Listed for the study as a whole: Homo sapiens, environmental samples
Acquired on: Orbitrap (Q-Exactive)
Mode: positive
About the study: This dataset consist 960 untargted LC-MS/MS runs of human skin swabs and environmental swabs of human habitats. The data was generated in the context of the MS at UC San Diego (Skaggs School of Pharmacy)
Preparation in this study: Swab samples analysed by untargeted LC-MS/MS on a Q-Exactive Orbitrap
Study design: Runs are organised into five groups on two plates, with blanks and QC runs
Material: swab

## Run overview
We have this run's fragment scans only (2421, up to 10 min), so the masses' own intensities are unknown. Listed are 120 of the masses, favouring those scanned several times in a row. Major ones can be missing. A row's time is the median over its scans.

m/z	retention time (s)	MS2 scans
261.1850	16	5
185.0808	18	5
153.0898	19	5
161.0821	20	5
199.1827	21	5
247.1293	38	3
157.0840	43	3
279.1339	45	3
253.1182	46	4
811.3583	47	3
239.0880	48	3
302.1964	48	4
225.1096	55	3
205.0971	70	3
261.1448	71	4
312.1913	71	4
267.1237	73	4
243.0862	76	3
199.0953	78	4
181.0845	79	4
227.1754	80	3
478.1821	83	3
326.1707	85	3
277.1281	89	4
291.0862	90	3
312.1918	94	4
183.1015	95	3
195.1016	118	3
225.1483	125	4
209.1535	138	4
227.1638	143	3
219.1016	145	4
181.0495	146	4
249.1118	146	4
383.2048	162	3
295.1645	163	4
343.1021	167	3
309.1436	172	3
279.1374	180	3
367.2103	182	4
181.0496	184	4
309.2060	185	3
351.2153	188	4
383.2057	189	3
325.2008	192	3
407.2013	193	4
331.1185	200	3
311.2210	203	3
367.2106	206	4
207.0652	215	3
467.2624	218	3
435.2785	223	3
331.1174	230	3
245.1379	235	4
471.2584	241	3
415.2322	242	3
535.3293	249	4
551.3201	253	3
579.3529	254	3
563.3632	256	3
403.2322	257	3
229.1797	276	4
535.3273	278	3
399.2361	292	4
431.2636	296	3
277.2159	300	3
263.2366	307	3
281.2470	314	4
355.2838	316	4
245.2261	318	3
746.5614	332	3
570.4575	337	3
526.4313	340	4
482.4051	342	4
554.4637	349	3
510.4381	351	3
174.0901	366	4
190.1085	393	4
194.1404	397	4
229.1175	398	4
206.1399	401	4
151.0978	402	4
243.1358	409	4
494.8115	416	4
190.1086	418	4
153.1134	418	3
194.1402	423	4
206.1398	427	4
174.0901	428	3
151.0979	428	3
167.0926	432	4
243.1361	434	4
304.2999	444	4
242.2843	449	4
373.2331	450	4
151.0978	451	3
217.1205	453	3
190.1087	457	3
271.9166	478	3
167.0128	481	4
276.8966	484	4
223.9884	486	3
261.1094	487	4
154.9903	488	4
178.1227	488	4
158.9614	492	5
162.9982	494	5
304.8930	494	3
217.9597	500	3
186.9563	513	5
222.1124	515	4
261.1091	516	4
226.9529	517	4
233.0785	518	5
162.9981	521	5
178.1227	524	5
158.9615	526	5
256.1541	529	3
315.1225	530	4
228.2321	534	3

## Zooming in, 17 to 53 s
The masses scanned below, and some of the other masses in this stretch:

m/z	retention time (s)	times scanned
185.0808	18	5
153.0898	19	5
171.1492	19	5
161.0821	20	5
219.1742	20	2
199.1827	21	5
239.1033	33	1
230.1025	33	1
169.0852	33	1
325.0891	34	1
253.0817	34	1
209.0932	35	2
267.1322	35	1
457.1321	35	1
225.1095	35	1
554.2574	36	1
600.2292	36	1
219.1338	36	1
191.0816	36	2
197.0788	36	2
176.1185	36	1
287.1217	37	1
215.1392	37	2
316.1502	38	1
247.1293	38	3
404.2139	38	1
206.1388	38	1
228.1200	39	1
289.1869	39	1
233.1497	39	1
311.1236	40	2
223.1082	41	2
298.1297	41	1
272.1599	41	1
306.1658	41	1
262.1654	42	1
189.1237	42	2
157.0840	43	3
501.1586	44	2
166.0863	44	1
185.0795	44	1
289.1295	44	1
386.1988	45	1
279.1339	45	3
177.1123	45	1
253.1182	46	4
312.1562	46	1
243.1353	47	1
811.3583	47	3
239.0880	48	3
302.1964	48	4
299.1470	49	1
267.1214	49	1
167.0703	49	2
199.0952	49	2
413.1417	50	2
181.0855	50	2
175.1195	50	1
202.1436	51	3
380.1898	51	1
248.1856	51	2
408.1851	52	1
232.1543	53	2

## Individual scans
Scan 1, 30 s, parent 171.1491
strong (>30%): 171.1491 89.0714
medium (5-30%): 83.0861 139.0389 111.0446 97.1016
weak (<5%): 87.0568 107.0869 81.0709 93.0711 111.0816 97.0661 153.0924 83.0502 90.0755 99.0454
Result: C9H19N2O+; most likely C9H18N2O as [M+H]+. No structure assigned. Estimated probability 0.91.
Assigned peaks: 171.1491 C9H19N2O+ (precursor); 97.1016 C7H13+ loss of C2H6N2O; 89.0714 C3H9N2O+ loss of C6H10; 83.0861 C6H11+ loss of C3H8N2O; 81.0709 C6H9+ loss of C3H10N2O
Chance of each structure for C9H18N2O [M+H]+: 3-Cyclohexyl-1,1-dimethylurea, CN(C)C(=O)NC1CCCCC1, p=25%; 1-Cyclohexyl-3-ethylurea, CCNC(=O)NC1CCCCC1, p=5%; not listed, p=70%

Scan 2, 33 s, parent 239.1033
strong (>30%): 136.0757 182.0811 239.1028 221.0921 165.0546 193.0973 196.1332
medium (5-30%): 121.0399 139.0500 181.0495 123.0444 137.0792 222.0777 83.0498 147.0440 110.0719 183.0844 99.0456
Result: Tentative: Gly-Tyr (C11H14N2O4, [M+H]+), NCC(=O)NC(Cc1ccc(O)cc1)C(=O)O, or a close isomer.
Assigned peaks: 239.1028 C11H15N2O4+ (precursor); 221.0921 C11H13N2O3+ loss of H2O; 193.0973 C10H13N2O2+ loss of CH2O2; 182.0811 C9H12NO3+ loss of C2H3NO; 165.0546 C9H9O3+ loss of C2H6N2O; 147.0440 C9H7O2+ loss of C2H8N2O2; 136.0757 C8H10NO+; 123.0444 C7H7O2+

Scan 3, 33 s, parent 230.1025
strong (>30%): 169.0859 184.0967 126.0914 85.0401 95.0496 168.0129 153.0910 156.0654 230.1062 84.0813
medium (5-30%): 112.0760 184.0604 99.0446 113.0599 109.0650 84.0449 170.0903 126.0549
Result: Best ion formula, uncertain: C10H16NO5+. Estimated probability 0.88.
Assigned peaks: 184.0967 C9H14NO3+ loss of CH2O2; 184.0604 C8H10NO4+ loss of C2H6O; 169.0859 C9H13O3+ loss of CH3NO2; 156.0654 C7H10NO3+ loss of C3H6O2; 153.0910 C9H13O2+ loss of CH3NO3; 126.0914 C7H12NO+; 126.0549 C6H8NO2+; 113.0599 C6H9O2+; 112.0760 C6H10NO+; 109.0650 C7H9O+; 99.0446 C5H7O2+; 95.0496 C6H7O+; 84.0813 C5H10N+; 84.0449 C4H6NO+

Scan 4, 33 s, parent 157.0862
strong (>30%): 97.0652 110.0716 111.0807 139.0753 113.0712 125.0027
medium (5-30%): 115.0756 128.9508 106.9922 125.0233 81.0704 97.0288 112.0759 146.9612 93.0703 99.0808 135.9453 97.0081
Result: C8H13O3+; most likely C8H12O3 as [M+H]+. No structure assigned. Estimated probability 0.93.
Assigned peaks: 139.0753 C8H11O2+ loss of H2O; 115.0756 C6H11O2+ loss of C2H2O; 111.0807 C7H11O+ loss of CH2O2; 99.0808 C6H11O+ loss of C2H2O2; 97.0652 C6H9O+ loss of C2H4O2; 97.0288 C5H5O2+ loss of C3H8O; 93.0703 C7H9+ loss of CH2O2 + H2O; 81.0704 C6H9+ loss of C2H4O3

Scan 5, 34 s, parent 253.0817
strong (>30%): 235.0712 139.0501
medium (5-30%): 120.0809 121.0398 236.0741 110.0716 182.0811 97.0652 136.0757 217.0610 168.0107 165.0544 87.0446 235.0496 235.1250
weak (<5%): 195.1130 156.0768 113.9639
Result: C11H13N2O5+; most likely C11H12N2O5 as [M+H]+. No structure assigned. Estimated probability 0.90.
Assigned peaks: 235.0712 C11H11N2O4+ loss of H2O; 217.0610 C11H9N2O3+ loss of 2 H2O; 182.0811 C9H12NO3+ loss of C2HNO2; 165.0544 C9H9O3+ loss of C2H4N2O2; 139.0501 C6H7N2O2+; 136.0757 C8H10NO+; 121.0398 C6H5N2O+; 120.0809 C8H10N+; 97.0652 C6H9O+; 87.0446 C4H7O2+
Chance of each structure for C11H12N2O5 [M+H]+: O=C(O)CCCC(=O)Nc1ncccc1C(=O)O (in silico), p=15%; not listed, p=85%

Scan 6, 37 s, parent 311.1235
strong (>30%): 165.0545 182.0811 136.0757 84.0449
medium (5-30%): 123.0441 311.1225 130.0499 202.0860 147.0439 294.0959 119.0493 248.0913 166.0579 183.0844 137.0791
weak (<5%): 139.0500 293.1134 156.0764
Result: C14H18N2O6, seen as [M+H]+. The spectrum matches Glutamyltyrosine, NC(CCC(O)=NC(Cc1ccc(O)cc1)C(=O)O)C(=O)O (MSI level 2).
Assigned peaks: 311.1225 C14H19N2O6+ (precursor); 294.0959 C14H16NO6+ loss of NH3; 248.0913 C13H14NO4+ loss of CH5NO2; 202.0860 C12H12NO2+; 182.0811 C9H12NO3+; 165.0545 C9H9O3+ (*C(Cc1ccc(O)cc1)C(=O)O); 147.0439 C9H7O2+; 136.0757 C8H10NO+ tyrosine immonium; 130.0499 C5H8NO3+; 123.0441 C7H7O2+; 119.0493 C8H7O+; 84.0449 C4H6NO+

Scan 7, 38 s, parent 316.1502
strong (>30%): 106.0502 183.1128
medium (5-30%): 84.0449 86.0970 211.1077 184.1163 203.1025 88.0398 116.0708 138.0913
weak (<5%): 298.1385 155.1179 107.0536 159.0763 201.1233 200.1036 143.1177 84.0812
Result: Composition C13H22N3O6+; not identified further. Estimated probability 0.93.
Assigned peaks: 298.1385 C13H20N3O5+ loss of H2O; 211.1077 C10H15N2O3+; 203.1025 C8H15N2O4+; 183.1128 C9H15N2O2+; 155.1179 C8H15N2O+; 138.0913 C8H12NO+; 116.0708 C5H10NO2+; 106.0502 C3H8NO3+; 88.0398 C3H6NO2+; 86.0970 C5H12N+; 84.0449 C4H6NO+

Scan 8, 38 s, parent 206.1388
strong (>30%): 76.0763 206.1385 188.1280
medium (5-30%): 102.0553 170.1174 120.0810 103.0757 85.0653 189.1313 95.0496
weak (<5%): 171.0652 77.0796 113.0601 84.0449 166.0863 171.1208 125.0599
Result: Level 2: Dexpanthenol | C9H19NO4 | [M+H]+ | C(C)(C)(CO)C(O)C(=O)NCCCO.
Assigned peaks: 206.1385 C9H20NO4+ (precursor); 188.1280 C9H18NO3+ loss of H2O; 170.1174 C9H16NO2+ loss of 2 H2O; 113.0601 C6H9O2+; 103.0757 C5H11O2+ (*C(O)C(C)(C)CO); 102.0553 C4H8NO2+ (*C(=O)NCCCO); 95.0496 C6H7O+; 85.0653 C5H9O+; 84.0449 C4H6NO+; 76.0763 C3H10NO+

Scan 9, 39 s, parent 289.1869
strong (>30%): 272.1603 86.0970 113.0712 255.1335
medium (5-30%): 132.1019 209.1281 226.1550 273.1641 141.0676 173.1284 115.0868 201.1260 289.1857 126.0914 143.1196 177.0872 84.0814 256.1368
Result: Best ion formula, uncertain: C12H25N4O4+. Estimated probability 0.51.
Assigned peaks: 289.1857 C12H25N4O4+ (precursor); 272.1603 C12H22N3O4+ loss of NH3; 226.1550 C11H20N3O2+ loss of CH5NO2; 209.1281 C11H17N2O2+; 201.1260 C12H15N3+•; 177.0872 C6H13N2O4+; 173.1284 C8H17N2O2+; 132.1019 C6H14NO2+; 126.0914 C7H12NO+; 115.0868 C5H11N2O+; 113.0712 C5H9N2O+; 86.0970 C5H12N+; 84.0814 C5H10N+

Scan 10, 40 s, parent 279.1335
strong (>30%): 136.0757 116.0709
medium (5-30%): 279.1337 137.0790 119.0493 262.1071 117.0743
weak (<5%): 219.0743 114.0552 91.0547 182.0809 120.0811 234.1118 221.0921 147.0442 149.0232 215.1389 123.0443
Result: [M+H]+ of tyrosyl-proline (C14H18N2O4); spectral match. NC(Cc1ccc(O)cc1)C(=O)N1CCCC1C(=O)O.
Assigned peaks: 279.1337 C14H19N2O4+ (precursor); 262.1071 C14H16NO4+ loss of NH3; 234.1118 C13H16NO3+ loss of CH3NO; 149.0232 C8H5O3+; 147.0442 C9H7O2+; 136.0757 C8H10NO+ tyrosine immonium; 120.0811 C8H10N+ phenylalanine immonium; 119.0493 C8H7O+; 116.0709 C5H10NO2+ (*N1CCCC1C(=O)O); 114.0552 C5H8NO2+ (*N1CCCC1C(=O)O); 91.0547 C7H7+ benzyl/tropylium

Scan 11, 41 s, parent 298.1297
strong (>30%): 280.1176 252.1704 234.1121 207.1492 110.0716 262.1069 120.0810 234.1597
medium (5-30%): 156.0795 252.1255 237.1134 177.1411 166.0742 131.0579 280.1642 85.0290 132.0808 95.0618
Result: Best ion formula, uncertain: C14H20NO6+. A better scan would help confirm this.

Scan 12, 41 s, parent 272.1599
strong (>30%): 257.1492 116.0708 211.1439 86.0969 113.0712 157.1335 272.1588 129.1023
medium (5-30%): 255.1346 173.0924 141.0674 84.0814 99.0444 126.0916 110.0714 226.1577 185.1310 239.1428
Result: Composition C12H22N3O4+; not identified further. Estimated probability 1.00.
Assigned peaks: 272.1588 C12H22N3O4+ (precursor); 255.1346 C12H19N2O4+ loss of NH3; 211.1439 C11H19N2O2+ loss of CH3NO2; 173.0924 C7H13N2O3+ loss of C5H9NO; 157.1335 C8H17N2O+; 129.1023 C6H13N2O+; 126.0916 C7H12NO+; 116.0708 C5H10NO2+; 113.0712 C5H9N2O+; 110.0714 C5H8N3+; 99.0444 C5H7O2+; 86.0969 C5H12N+; 84.0814 C5H10N+

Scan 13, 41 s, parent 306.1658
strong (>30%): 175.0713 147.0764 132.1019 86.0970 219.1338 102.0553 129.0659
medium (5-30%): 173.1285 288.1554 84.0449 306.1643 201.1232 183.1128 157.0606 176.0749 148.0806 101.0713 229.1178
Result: C12H24N3O6+; most likely C12H23N3O6 as [M+H]+. No structure assigned. Estimated probability 0.98.
Assigned peaks: 306.1643 C12H24N3O6+ (precursor); 288.1554 C12H22N3O5+ loss of H2O; 229.1178 C10H17N2O4+ loss of C2H7NO2; 219.1338 C9H19N2O4+ loss of C3H5NO2; 201.1232 C9H17N2O3+; 183.1128 C9H15N2O2+; 175.0713 C6H11N2O4+; 173.1285 C8H17N2O2+; 157.0606 C6H9N2O3+; 147.0764 C5H11N2O3+; 132.1019 C6H14NO2+; 129.0659 C5H9N2O2+; 102.0553 C4H8NO2+; 101.0713 C4H9N2O+; 86.0970 C5H12N+; 84.0449 C4H6NO+
Chance of each structure for C12H23N3O6 [M+H]+: Ser-Ser-Leu, CC(C)CC(NC(=O)C(CO)NC(=O)C(N)CO)C(=O)O, p=49%; Ser-Ser-Ile, CCC(C)C(NC(=O)C(CO)NC(=O)C(N)CO)C(=O)O, p=10%; not listed, p=41%

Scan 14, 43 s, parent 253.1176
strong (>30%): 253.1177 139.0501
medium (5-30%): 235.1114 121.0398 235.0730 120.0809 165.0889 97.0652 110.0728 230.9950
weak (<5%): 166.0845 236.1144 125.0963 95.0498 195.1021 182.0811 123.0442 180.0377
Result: C12H17N2O4+; most likely C12H16N2O4 as [M+H]+. No structure assigned. Estimated probability 0.94.
Assigned peaks: 253.1177 C12H17N2O4+ (precursor); 195.1021 C11H15O3+ loss of CH2N2O; 182.0811 C9H12NO3+ loss of C3H5NO; 139.0501 C6H7N2O2+; 121.0398 C6H5N2O+; 120.0809 C8H10N+; 97.0652 C6H9O+; 95.0498 C6H7O+

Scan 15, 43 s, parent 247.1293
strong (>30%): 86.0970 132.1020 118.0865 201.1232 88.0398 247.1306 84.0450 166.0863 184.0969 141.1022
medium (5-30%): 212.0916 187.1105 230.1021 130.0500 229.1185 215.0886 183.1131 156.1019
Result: C10H19N2O5+; most likely C10H18N2O5 as [M+H]+. No structure assigned. Estimated probability 0.99.
Assigned peaks: 247.1306 C10H19N2O5+ (precursor); 230.1021 C10H16NO5+ loss of NH3; 229.1185 C10H17N2O4+ loss of H2O; 212.0916 C10H14NO4+ loss of H2O + NH3; 201.1232 C9H17N2O3+ loss of CH2O2; 184.0969 C9H14NO3+ loss of CH5NO2; 183.1131 C9H15N2O2+ loss of CH2O2 + H2O; 166.0863 C9H12NO2+; 156.1019 C8H14NO2+ loss of C2H5NO3; 141.1022 C7H13N2O+; 132.1020 C6H14NO2+; 130.0500 C5H8NO3+; 118.0865 C5H12NO2+; 88.0398 C3H6NO2+; 86.0970 C5H12N+; 84.0450 C4H6NO+

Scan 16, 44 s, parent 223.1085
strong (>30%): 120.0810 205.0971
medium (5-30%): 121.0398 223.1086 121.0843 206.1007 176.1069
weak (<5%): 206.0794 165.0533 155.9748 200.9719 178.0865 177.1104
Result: Best ion formula, uncertain: C11H15N2O3+. Estimated probability 0.68.
Assigned peaks: 223.1086 C11H15N2O3+ (precursor); 205.0971 C11H13N2O2+ loss of H2O; 121.0398 C6H5N2O+; 120.0810 C8H10N+
Chance of each structure for C11H14N2O3 [M+H]+: Glycyl-phenylalanine, NCC(=O)NC(Cc1ccccc1)C(=O)O, p=25%; not listed, p=75%

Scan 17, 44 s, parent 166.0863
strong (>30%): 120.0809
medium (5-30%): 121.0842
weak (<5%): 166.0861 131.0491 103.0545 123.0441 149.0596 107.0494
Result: Composition C9H12NO2+; not identified further. Estimated probability 1.00.
Assigned peaks: 166.0861 C9H12NO2+ (precursor); 120.0809 C8H10N+ loss of CH2O2

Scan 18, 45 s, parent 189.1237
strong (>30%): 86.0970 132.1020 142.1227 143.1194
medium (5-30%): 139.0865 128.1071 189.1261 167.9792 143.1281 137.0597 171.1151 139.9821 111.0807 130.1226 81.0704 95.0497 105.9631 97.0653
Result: C8H17N2O3+; most likely C8H16N2O3 as [M+H]+. No structure assigned. Estimated probability 0.95. Likely class: Carboxylic acids and derivatives.
Assigned peaks: 139.0865 C7H11N2O+; 132.1020 C6H14NO2+ loss of C2H3NO; 130.1226 C7H16NO+ loss of CHNO2; 128.1071 C7H14NO+ loss of CH3NO2; 111.0807 C7H11O+ loss of CH6N2O2; 97.0653 C6H9O+ loss of C2H8N2O2; 95.0497 C6H7O+; 86.0970 C5H12N+; 81.0704 C6H9+
Chance of each structure for C8H16N2O3 [M+H]+: Gly-Leu, CC(C)CC(NC(=O)CN)C(=O)O, p=34%; Gly-Ile, CCC(C)C(NC(=O)CN)C(=O)O, p=8%; not listed, p=58%

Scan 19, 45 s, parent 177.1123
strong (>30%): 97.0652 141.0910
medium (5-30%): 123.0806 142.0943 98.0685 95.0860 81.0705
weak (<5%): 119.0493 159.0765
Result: C8H17O4+; most likely C8H16O4 as [M+H]+. No structure assigned. Estimated probability 0.97.
Assigned peaks: 141.0910 C8H13O2+ loss of 2 H2O; 97.0652 C6H9O+; 95.0860 C7H11+; 81.0705 C6H9+
Chance of each structure for C8H16O4 [M+H]+: CC(O)C1(O)CCC(O)OC1C (in silico), p=18%; 2,3-Dihydropyrenophorolic acid, CC(O)CCC(O)CCC(=O)O, p=4%; not listed, p=78%

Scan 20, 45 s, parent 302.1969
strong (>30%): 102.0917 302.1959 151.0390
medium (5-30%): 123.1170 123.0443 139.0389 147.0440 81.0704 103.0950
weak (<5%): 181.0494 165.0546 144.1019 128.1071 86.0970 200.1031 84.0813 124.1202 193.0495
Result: Likely CC1(C)CC(OC(=O)CCC(=O)O)CC(C)(C)N1CCO (C15H27NO5, [M+H]+). Estimated probability 0.71.
Assigned peaks: 302.1959 C15H28NO5+ (precursor); 165.0546 C9H9O3+; 151.0390 C8H7O3+; 147.0440 C9H7O2+; 139.0389 C7H7O3+; 123.1170 C9H15+; 123.0443 C7H7O2+; 102.0917 C5H12NO+; 81.0704 C6H9+
Chance of each structure for C15H27NO5 [M+H]+: CC1(C)CC(OC(=O)CCC(=O)O)CC(C)(C)N1CCO, p=71%; not listed, p=29%

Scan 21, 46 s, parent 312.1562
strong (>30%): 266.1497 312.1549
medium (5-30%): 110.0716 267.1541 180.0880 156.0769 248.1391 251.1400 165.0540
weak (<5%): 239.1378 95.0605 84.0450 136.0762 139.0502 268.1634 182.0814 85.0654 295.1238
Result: C14H22N3O5+; most likely C14H21N3O5 as [M+H]+. No structure assigned. Estimated probability 0.96.
Assigned peaks: 312.1549 C14H22N3O5+ (precursor); 266.1497 C13H20N3O3+ loss of CH2O2; 251.1400 C13H19N2O3+ loss of CH3NO2; 248.1391 C13H18N3O2+ loss of CH2O2 + H2O; 165.0540 C9H9O3+; 156.0769 C6H10N3O2+; 110.0716 C5H8N3+
Chance of each structure for C14H21N3O5 [M+H]+: O=C(O)CCCCCCC(=O)NC(Cc1cnc[nH]1)C(=O)O (in silico), p=16%; not listed, p=84%

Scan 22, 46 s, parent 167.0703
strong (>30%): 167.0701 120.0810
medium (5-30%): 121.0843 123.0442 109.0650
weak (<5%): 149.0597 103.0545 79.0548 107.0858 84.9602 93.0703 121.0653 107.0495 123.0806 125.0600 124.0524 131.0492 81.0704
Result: Small ions: 109.0650 C7H9O+. Formula: undetermined. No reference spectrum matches.

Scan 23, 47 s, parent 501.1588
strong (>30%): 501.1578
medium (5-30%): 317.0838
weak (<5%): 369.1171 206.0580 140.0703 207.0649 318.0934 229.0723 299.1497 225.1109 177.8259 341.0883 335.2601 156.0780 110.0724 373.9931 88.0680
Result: [M+Na]+ of C20H30O13; a weak lead is COc1cc(OC)c(OC2OC(COC3OCC(O)(CO)C3O)C(O)C(O)C2O)c(OC)c1 or something close to it. Estimated probability 0.50.
Assigned peaks: 501.1578 C20H30NaO13+ (precursor); 369.1171 C15H22NaO9+; 341.0883 C15H17O9+; 317.0838 C11H18NaO9+; 299.1497 C15H23O6+; 225.1109 C10H18NaO4+; 207.0649 C11H11O4+; 206.0580 C11H10O4+•

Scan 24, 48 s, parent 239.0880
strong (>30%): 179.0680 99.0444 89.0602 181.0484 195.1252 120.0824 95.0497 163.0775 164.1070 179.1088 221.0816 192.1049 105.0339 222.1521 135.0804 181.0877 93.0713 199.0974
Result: Precursor loses C2H4O2 to 179.0680. Small ions: 99.0444 C5H7O2+, 95.0497 C6H7O+, 89.0602 C4H9O2+. Commonly read as 89.0602 (polyethylene glycol unit), though other structures fit. Formula: undetermined. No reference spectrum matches.

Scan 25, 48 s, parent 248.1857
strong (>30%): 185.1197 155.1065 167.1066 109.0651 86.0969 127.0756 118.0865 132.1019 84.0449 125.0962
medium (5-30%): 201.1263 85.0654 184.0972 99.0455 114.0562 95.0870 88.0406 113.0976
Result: Best ion formula, uncertain: C12H26NO4+.

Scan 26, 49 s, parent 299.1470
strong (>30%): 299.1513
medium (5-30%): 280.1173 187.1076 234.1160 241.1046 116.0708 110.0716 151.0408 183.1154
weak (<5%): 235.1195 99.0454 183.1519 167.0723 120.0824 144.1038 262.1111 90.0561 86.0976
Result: Small ions: 116.0708 C5H10NO2+. Formula: undetermined. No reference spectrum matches.

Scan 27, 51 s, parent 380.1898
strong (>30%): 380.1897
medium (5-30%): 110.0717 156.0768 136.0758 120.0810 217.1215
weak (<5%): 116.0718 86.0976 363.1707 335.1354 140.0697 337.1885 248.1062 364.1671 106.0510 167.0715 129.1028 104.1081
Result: Small ions: 156.0768 C6H10N3O2+, 129.1028 C6H13N2O+, 120.0810 C8H10N+. Commonly read as 120.0810 (phenylalanine immonium), though other structures fit. Formula: undetermined. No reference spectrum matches.

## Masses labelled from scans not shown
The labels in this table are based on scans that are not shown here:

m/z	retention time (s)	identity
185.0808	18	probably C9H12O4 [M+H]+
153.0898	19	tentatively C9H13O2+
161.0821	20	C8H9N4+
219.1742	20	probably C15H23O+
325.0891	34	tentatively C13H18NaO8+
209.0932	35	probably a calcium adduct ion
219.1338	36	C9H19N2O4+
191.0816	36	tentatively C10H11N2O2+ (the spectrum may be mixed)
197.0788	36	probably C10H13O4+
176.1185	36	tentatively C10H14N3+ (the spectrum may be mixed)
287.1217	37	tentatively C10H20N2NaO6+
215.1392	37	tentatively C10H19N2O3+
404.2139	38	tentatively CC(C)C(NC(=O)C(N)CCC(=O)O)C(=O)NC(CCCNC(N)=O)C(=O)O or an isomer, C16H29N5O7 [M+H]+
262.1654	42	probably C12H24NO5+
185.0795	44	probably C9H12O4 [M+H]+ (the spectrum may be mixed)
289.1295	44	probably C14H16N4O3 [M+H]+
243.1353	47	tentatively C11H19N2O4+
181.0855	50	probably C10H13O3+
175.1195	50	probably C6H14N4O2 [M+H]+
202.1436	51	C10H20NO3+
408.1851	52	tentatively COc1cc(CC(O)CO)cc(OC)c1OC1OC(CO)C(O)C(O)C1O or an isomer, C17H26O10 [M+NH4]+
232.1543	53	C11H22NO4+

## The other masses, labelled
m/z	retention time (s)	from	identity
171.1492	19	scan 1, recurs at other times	probably C9H18N2O [M+H]+ (perhaps background, or a peak's tail)
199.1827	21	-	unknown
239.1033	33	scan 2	tentatively Gly-Tyr or an isomer, C11H14N2O4 [M+H]+
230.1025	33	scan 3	tentatively C10H16NO5+
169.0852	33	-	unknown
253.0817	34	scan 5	probably C11H12N2O5 [M+H]+
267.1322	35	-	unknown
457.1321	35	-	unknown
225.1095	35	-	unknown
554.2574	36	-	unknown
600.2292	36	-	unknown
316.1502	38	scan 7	C13H22N3O6+
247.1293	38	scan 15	probably C10H18N2O5 [M+H]+
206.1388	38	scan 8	putatively Dexpanthenol, C9H19NO4 [M+H]+
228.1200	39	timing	probably [M+Na]+ of the molecule that gives 206.1388 (putatively Dexpanthenol)
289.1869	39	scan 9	tentatively C12H25N4O4+
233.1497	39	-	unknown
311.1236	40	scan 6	putatively Glutamyltyrosine, C14H18N2O6 [M+H]+
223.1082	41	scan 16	tentatively C11H15N2O3+
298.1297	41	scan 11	tentatively C14H20NO6+
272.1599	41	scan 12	C12H22N3O4+
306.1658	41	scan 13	probably C12H23N3O6 [M+H]+
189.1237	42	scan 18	probably C8H16N2O3 [M+H]+
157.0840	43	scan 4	probably C8H12O3 [M+H]+
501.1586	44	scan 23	tentatively COc1cc(OC)c(OC2OC(COC3OCC(O)(CO)C3O)C(O)C(O)C2O)c(OC)c1 or an isomer, C20H30O13 [M+Na]+
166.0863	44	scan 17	C9H12NO2+
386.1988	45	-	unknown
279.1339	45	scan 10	putatively tyrosyl-proline, C14H18N2O4 [M+H]+
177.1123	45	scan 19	probably C8H16O4 [M+H]+
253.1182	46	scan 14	probably C12H16N2O4 [M+H]+
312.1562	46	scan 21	probably C14H21N3O5 [M+H]+
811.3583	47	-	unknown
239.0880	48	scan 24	unknown
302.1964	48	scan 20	likely CC1(C)CC(OC(=O)CCC(=O)O)CC(C)(C)N1CCO, C15H27NO5 [M+H]+, usually a lab contaminant
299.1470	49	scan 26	unknown
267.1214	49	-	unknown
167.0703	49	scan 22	unknown
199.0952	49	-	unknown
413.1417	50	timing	probably [M+Na]+ of the molecule that gives 408.1851 (tentatively COc1cc(CC(O)CO)cc(OC)c1OC1OC(CO)C(O)C(O)C1O or an isomer)
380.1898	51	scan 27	unknown
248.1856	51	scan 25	tentatively C12H26NO4+

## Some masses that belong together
- At 38 s, 2 masses probably come from one molecule, putatively Dexpanthenol (C9H19NO4): 206.1388 [M+H]+ and 228.1200 [M+Na]+.
- At 52 s, 2 masses probably come from one molecule, tentatively COc1cc(CC(O)CO)cc(OC)c1OC1OC(CO)C(O)C(O)C1O or an isomer (C17H26O10): 408.1851 [M+NH4]+ and 413.1417 [M+Na]+.